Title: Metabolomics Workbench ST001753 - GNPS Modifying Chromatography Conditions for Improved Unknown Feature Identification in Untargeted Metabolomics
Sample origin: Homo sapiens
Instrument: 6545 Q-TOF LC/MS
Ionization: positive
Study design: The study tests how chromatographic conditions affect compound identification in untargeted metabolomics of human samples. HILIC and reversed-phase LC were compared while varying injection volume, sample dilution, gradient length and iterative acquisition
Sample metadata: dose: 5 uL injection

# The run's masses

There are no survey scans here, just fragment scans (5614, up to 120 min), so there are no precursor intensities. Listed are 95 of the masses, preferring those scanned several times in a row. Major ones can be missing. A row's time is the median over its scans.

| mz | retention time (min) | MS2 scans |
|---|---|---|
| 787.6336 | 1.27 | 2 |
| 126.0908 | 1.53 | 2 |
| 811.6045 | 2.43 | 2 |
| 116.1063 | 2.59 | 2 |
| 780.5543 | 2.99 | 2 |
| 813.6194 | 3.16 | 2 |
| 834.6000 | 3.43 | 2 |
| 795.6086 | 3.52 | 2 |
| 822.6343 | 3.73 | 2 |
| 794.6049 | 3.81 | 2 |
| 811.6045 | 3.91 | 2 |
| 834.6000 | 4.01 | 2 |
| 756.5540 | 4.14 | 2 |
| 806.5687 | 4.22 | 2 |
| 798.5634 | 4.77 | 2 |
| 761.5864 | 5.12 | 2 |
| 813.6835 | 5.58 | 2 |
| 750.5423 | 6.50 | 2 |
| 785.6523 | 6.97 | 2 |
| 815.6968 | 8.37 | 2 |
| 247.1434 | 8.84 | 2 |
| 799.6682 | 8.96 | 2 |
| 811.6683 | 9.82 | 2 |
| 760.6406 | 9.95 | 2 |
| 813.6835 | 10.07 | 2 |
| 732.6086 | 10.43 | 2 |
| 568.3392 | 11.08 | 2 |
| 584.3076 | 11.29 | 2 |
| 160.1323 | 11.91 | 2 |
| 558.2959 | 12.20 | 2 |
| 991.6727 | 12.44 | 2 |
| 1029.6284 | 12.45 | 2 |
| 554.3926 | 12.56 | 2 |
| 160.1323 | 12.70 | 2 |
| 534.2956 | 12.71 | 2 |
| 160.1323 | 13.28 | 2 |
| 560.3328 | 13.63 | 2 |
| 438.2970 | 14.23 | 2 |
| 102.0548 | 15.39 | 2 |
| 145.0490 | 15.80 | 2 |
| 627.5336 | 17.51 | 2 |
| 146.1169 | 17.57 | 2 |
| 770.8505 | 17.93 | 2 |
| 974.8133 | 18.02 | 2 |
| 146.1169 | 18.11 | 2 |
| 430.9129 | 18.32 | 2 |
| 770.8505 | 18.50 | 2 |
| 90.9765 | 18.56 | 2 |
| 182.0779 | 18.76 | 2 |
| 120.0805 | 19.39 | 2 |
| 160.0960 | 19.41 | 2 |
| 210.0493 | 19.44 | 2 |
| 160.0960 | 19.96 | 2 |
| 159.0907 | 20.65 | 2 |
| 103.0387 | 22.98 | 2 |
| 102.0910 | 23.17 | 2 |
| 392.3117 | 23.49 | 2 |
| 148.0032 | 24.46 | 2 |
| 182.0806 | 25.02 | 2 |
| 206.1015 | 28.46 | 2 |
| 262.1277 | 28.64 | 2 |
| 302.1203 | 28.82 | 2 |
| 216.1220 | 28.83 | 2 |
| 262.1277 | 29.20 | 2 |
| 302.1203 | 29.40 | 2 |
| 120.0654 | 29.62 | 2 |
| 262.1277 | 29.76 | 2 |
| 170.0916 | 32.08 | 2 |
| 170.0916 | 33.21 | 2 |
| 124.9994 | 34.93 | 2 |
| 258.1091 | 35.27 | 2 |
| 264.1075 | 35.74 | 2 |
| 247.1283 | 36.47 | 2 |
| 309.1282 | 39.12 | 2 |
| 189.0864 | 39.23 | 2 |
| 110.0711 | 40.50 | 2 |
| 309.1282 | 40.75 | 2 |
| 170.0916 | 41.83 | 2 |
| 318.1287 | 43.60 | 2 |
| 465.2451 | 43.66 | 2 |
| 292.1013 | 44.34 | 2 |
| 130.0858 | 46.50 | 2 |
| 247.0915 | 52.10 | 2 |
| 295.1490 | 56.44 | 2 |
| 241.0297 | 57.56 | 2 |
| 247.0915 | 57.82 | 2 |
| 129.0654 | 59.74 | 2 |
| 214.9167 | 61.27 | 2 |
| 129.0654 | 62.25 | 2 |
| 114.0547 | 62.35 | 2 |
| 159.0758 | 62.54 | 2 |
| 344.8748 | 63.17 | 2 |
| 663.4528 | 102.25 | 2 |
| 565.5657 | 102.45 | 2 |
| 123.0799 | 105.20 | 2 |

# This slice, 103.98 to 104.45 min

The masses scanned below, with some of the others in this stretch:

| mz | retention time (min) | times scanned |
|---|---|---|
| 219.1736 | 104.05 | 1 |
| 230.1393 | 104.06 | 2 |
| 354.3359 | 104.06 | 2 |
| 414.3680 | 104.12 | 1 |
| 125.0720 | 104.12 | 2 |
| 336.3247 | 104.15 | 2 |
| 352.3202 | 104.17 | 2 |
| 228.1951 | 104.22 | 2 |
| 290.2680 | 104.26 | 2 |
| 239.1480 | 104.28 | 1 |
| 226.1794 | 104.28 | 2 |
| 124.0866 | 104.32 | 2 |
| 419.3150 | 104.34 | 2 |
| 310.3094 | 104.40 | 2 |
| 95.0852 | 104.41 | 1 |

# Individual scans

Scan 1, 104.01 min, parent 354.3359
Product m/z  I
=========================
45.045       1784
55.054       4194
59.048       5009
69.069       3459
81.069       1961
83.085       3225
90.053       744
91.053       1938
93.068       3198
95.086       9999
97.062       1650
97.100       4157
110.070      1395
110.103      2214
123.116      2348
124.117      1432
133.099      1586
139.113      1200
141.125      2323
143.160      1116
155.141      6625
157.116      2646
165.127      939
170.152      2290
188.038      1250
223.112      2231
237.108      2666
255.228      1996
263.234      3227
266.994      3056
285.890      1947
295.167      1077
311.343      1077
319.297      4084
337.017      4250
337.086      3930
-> Ion formula probably C22H44NO2+. Much of the strong signal is not assigned to this ion.

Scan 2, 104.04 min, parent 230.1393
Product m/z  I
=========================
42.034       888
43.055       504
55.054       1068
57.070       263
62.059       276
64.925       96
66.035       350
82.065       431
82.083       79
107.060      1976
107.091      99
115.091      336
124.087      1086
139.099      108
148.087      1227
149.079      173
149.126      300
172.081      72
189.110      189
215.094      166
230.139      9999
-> The ion is C12H16N5+. Estimated probability 0.94. Likely class: Diazines.
Peak assignments:
42.034 = C2H4N+
43.055 = C3H7+
55.054 = C4H7+
57.070 = C4H9+
66.035 = C4H4N+
82.065 = C5H8N+
107.060 = C6H7N2+
124.087 = C6H10N3+
148.087 = C8H10N3+
230.139 = C12H16N5+ (precursor)

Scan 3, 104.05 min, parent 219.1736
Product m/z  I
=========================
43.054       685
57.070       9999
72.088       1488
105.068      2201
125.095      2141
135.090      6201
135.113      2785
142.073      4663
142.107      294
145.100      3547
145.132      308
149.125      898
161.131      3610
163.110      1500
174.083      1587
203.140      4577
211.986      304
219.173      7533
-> The ion is C15H23O+. A better scan would help confirm this. Much of the strong signal is not assigned to this ion.

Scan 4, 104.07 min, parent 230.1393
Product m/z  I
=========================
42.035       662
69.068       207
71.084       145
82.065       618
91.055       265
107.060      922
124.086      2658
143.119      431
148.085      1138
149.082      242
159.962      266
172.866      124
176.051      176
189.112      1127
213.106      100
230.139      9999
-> The ion is C12H16N5+. Estimated probability 0.94.
Peak assignments:
82.065 = C5H8N+
91.055 = C7H7+
107.060 = C6H7N2+
124.086 = C6H10N3+
149.082 = C7H9N4+
189.112 = C10H13N4+
230.139 = C12H16N5+ (precursor)

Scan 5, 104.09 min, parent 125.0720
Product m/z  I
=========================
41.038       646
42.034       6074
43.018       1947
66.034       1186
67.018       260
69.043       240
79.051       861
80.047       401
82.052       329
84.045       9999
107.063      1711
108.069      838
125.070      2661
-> The ion is C6H9N2O+. Estimated probability 0.91.
Peak assignments:
41.038 = C3H5+
42.034 = C2H4N+
43.018 = C2H3O+
66.034 = C4H4N+
84.045 = C4H6NO+
125.070 = C6H9N2O+ (precursor)

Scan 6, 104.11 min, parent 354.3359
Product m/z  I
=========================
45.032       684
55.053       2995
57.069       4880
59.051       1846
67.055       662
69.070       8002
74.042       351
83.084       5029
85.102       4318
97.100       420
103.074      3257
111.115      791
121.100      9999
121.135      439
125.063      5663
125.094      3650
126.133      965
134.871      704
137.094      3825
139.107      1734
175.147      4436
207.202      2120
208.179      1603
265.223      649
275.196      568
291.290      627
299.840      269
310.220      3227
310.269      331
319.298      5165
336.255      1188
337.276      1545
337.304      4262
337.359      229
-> The ion is C22H44NO2+. Estimated probability 0.94.
Chance of each structure for C22H40O2 [M+NH4]+:
[(Z)-octadec-9-enyl] 2-methylprop-2-enoate, C=C(C)C(=O)OCCCCCCCCC=CCCCCCCCC (0.21)
not listed (0.79)
Peak assignments:
55.053 = C4H7+
57.069 = C4H9+
67.055 = C5H7+
69.070 = C5H9+
83.084 = C6H11+
85.102 = C6H13+
103.074 = C5H11O2+
121.100 = C9H13+
175.147 = C13H19+
319.298 = C22H39O+

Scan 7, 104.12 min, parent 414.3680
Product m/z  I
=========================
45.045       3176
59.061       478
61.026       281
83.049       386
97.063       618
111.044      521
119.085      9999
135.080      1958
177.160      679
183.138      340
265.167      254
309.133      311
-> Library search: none. Formula candidates: C23H48N3O3+ 0.57. The first would be C23H47N3O3 as [M+H]+. Assuming C23H48N3O3+: assigned product ions: 177.160 C8H21N2O2+, 135.080 C9H11O+, 119.085 C9H11+, 111.044 C6H7O2+, 59.061 C2H7N2+.

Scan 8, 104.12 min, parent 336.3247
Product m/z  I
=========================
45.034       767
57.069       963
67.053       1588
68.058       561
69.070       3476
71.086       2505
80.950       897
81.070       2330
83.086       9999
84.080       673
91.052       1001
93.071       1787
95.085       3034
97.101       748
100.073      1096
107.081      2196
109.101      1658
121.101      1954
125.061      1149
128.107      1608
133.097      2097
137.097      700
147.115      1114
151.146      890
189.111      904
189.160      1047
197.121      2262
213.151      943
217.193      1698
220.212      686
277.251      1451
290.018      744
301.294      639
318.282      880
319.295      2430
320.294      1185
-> Tentatively the lipid FA 22:2 amide (C22H41NO, [M+H]+). Estimated probability 0.58.
Peak assignments:
45.034 = C2H5O+
57.069 = C4H9+
69.070 = C5H9+
71.086 = C5H11+
81.070 = C6H9+
83.086 = C6H11+
84.080 = C5H10N+
95.085 = C7H11+
97.101 = C7H13+
109.101 = C8H13+
121.101 = C9H13+
128.107 = C7H14NO+
137.097 = C9H13O+
147.115 = C11H15+
277.251 = C19H33O+
320.294 = C21H38NO+

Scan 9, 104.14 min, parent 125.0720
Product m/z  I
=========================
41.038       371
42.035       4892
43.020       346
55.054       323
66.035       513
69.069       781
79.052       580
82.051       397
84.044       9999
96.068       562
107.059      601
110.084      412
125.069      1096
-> The ion is C6H9N2O+. Estimated probability 0.91.
Peak assignments:
42.035 = C2H4N+
66.035 = C4H4N+
69.069 = C5H9+
84.044 = C4H6NO+
107.059 = C6H7N2+
125.069 = C6H9N2O+ (precursor)

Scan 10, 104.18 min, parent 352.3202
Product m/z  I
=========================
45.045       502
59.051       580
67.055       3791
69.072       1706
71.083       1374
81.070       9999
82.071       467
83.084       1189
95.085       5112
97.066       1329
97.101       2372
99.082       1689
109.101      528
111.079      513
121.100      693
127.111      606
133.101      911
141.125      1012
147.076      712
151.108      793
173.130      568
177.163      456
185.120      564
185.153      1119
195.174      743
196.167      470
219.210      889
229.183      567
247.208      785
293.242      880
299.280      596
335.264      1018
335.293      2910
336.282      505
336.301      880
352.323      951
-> The ion is C22H42NO2+. Estimated probability 0.97.
Peak assignments:
67.055 = C5H7+
81.070 = C6H9+
95.085 = C7H11+
97.101 = C7H13+
109.101 = C8H13+
121.100 = C9H13+
127.111 = C8H15O+
133.101 = C10H13+
177.163 = C13H21+
185.153 = C11H21O2+
195.174 = C13H23O+
219.210 = C16H27+
335.293 = C22H39O2+
352.323 = C22H42NO2+ (precursor)

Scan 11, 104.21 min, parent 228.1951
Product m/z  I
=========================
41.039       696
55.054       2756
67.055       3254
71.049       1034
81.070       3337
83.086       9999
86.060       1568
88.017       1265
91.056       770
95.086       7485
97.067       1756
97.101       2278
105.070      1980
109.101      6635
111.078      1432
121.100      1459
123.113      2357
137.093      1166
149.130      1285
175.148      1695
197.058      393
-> Ion C13H26NO2+, likely [M+H]+ of C13H25NO2; structure open. Estimated probability 0.79.
Peak assignments:
41.039 = C3H5+
55.054 = C4H7+
67.055 = C5H7+
71.049 = C4H7O+
81.070 = C6H9+
83.086 = C6H11+
86.060 = C4H8NO+
95.086 = C7H11+
97.101 = C7H13+
105.070 = C8H9+
109.101 = C8H13+
121.100 = C9H13+
175.148 = C13H19+

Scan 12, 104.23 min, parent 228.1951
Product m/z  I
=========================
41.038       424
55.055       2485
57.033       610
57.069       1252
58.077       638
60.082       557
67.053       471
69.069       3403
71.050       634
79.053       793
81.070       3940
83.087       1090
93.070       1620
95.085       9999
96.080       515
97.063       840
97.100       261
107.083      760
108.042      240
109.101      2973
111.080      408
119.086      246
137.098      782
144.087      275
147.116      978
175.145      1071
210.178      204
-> The ion is C13H26NO2+. Estimated probability 1.00.
Peak assignments:
41.038 = C3H5+
57.033 = C3H5O+
57.069 = C4H9+
60.082 = C3H10N+
69.069 = C5H9+
71.050 = C4H7O+
79.053 = C6H7+
81.070 = C6H9+
93.070 = C7H9+
95.085 = C7H11+
96.080 = C6H10N+
109.101 = C8H13+
111.080 = C7H11O+
147.116 = C11H15+

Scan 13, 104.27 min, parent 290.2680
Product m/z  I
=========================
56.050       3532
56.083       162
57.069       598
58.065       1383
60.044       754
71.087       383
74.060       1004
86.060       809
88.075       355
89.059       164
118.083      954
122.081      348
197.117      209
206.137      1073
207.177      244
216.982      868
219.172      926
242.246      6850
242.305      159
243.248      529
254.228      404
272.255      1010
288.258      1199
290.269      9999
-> Tentatively N,N-bis(2-hydroxyethyl)dodecan-1-amine oxide, CCCCCCCCCCCC[N+]([O-])(CCO)CCO or a related isomer (C16H35NO3, [M+H]+). Estimated probability 0.51.
Chance of each structure for C16H35NO3 [M+H]+:
N,N-bis(2-hydroxyethyl)dodecan-1-amine oxide, CCCCCCCCCCCC[N+]([O-])(CCO)CCO (0.30)
not listed (0.70)
Peak assignments:
56.050 = C3H6N+
57.069 = C4H9+
58.065 = C3H8N+
60.044 = C2H6NO+
71.087 = C5H11+
74.060 = C3H8NO+
86.060 = C4H8NO+
88.075 = C4H10NO+
122.081 = C4H12NO3+
242.246 = C15H32NO+
290.269 = C16H36NO3+ (precursor)

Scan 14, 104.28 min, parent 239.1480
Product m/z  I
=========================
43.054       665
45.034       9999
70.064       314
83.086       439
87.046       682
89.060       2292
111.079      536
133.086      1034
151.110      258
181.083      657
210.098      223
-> [M+H]+ of C10H22O6; probably pentaethylene glycol, OCCOCCOCCOCCOCCO or a near isomer. Estimated probability 0.78.
Chance of each structure for C10H22O6 [M+H]+:
pentaethylene glycol, OCCOCCOCCOCCOCCO (0.32)
not listed (0.68)
Peak assignments:
43.054 = C3H7+
45.034 = C2H5O+
83.086 = C6H11+
89.060 = C4H9O2+
133.086 = C6H13O3+

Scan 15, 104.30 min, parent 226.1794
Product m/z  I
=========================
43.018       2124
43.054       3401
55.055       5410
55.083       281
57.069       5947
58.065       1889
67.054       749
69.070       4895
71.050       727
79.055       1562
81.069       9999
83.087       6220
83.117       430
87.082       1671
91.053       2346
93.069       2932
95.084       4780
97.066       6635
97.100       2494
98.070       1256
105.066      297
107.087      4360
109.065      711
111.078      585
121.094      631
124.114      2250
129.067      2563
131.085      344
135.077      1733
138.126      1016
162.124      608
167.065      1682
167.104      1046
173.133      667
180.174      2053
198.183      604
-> The ion is C13H24NO2+. Estimated probability 1.00.
Peak assignments:
43.018 = C2H3O+
43.054 = C3H7+
55.055 = C4H7+
57.069 = C4H9+
58.065 = C3H8N+
67.054 = C5H7+
69.070 = C5H9+
71.050 = C4H7O+
81.069 = C6H9+
91.053 = C7H7+
93.069 = C7H9+
97.066 = C6H9O+
97.100 = C7H13+
109.065 = C7H9O+
173.133 = C13H17+
180.174 = C12H22N+

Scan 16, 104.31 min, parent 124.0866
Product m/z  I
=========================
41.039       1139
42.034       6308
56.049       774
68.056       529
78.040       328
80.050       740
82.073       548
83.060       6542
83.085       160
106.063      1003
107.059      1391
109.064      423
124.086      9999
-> Level 3: related to the [M+H]+ ion of 2,3,5-Trimethylpyrazine, Cc1cnc(C)c(C)n1, with +N -CH (+0.9952 Da). (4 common, 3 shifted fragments) Ion C6H10N3+, neutral C6H9N3. The formula is firmer than the structure.
Peak assignments:
41.039 = C3H5+
42.034 = C2H4N+
56.049 = C3H6N+
80.050 = C5H6N+
83.060 = C4H7N2+
124.086 = C6H10N3+ (precursor)

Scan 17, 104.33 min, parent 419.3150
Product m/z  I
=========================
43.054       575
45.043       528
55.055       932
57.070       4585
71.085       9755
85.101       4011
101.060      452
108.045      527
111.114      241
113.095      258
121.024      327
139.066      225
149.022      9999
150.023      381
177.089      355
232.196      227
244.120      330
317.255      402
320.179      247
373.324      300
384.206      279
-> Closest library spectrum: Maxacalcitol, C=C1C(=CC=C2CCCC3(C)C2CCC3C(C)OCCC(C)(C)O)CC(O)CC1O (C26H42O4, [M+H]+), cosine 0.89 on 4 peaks; too weak to name it. No formula scored well. Low-mass fragments fit 85.101 C6H13+, 71.085 C5H11+, 57.070 C4H9+, 55.055 C4H7+, 43.054 C3H7+.

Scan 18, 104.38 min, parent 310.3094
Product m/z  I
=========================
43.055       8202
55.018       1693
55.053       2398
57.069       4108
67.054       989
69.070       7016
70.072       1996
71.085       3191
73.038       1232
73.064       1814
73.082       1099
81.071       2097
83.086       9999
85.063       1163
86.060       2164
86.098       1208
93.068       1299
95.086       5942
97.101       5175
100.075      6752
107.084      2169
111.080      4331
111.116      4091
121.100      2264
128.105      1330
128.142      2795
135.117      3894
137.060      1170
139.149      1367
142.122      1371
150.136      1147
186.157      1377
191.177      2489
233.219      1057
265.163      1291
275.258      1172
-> Tentatively the lipid FA 20:1 amide (C20H39NO, [M+H]+). Estimated probability 0.58.
Peak assignments:
43.055 = C3H7+
55.018 = C3H3O+
55.053 = C4H7+
57.069 = C4H9+
67.054 = C5H7+
69.070 = C5H9+
71.085 = C5H11+
73.064 = C4H9O+
81.071 = C6H9+
83.086 = C6H11+
86.060 = C4H8NO+
95.086 = C7H11+
97.101 = C7H13+
100.075 = C5H10NO+
107.084 = C8H11+
111.080 = C7H11O+
111.116 = C8H15+
121.100 = C9H13+
128.142 = C8H18N+
135.117 = C10H15+
142.122 = C8H16NO+

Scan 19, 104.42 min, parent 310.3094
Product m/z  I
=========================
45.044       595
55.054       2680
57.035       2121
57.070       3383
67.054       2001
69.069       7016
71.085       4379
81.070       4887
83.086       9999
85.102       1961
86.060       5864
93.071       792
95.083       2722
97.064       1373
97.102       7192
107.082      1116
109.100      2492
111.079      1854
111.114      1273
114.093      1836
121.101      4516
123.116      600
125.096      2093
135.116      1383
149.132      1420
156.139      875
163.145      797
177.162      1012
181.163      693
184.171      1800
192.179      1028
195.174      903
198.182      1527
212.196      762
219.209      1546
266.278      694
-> Tentatively the lipid FA 20:1 amide (C20H39NO, [M+H]+). Estimated probability 0.53.
Peak assignments:
55.054 = C4H7+
57.070 = C4H9+
67.054 = C5H7+
69.069 = C5H9+
71.085 = C5H11+
81.070 = C6H9+
83.086 = C6H11+
85.102 = C6H13+
86.060 = C4H8NO+
93.071 = C7H9+
97.064 = C6H9O+
109.100 = C8H13+
111.079 = C7H11O+
121.101 = C9H13+
123.116 = C9H15+
125.096 = C8H13O+
135.116 = C10H15+
149.132 = C11H17+
184.171 = C11H22NO+
195.174 = C13H23O+

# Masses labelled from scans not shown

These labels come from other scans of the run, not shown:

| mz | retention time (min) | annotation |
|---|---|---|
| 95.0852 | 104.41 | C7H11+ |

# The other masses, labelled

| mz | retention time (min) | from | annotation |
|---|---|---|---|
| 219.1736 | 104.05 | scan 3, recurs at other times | probably C15H23O+ (the spectrum may be mixed) (perhaps background, or a peak's tail) |
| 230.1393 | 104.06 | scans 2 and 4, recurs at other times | C12H16N5+ (perhaps background, or a peak's tail) |
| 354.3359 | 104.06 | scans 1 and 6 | tentatively C22H44NO2+ (the spectrum may be mixed) |
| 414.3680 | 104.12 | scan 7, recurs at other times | unassigned (perhaps background, or a peak's tail) |
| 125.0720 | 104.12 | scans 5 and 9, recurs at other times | C6H9N2O+ (perhaps background, or a peak's tail) |
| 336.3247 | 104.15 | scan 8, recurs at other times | tentatively FA 22:2 amide, C22H41NO [M+H]+, usually a lab contaminant (perhaps background, or a peak's tail) |
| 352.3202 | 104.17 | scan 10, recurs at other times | C22H42NO2+ (perhaps background, or a peak's tail) |
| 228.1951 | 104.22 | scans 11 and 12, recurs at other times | probably C13H25NO2 [M+H]+ (perhaps background, or a peak's tail) |
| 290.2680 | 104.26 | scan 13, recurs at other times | tentatively N,N-bis(2-hydroxyethyl)dodecan-1-amine oxide or an isomer, C16H35NO3 [M+H]+, usually a lab contaminant (perhaps background, or a peak's tail) |
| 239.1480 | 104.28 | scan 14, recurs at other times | likely pentaethylene glycol or an isomer, C10H22O6 [M+H]+, usually a lab contaminant (perhaps background, or a peak's tail) |
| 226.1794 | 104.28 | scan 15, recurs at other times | C13H24NO2+ (perhaps background, or a peak's tail) |
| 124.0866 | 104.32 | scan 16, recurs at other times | probably C6H9N3 [M+H]+ (perhaps background, or a peak's tail) |
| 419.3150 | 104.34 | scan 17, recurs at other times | unassigned (perhaps background, or a peak's tail) |
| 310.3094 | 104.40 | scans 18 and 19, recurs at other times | tentatively FA 20:1 amide, C20H39NO [M+H]+, usually a lab contaminant (perhaps background, or a peak's tail) |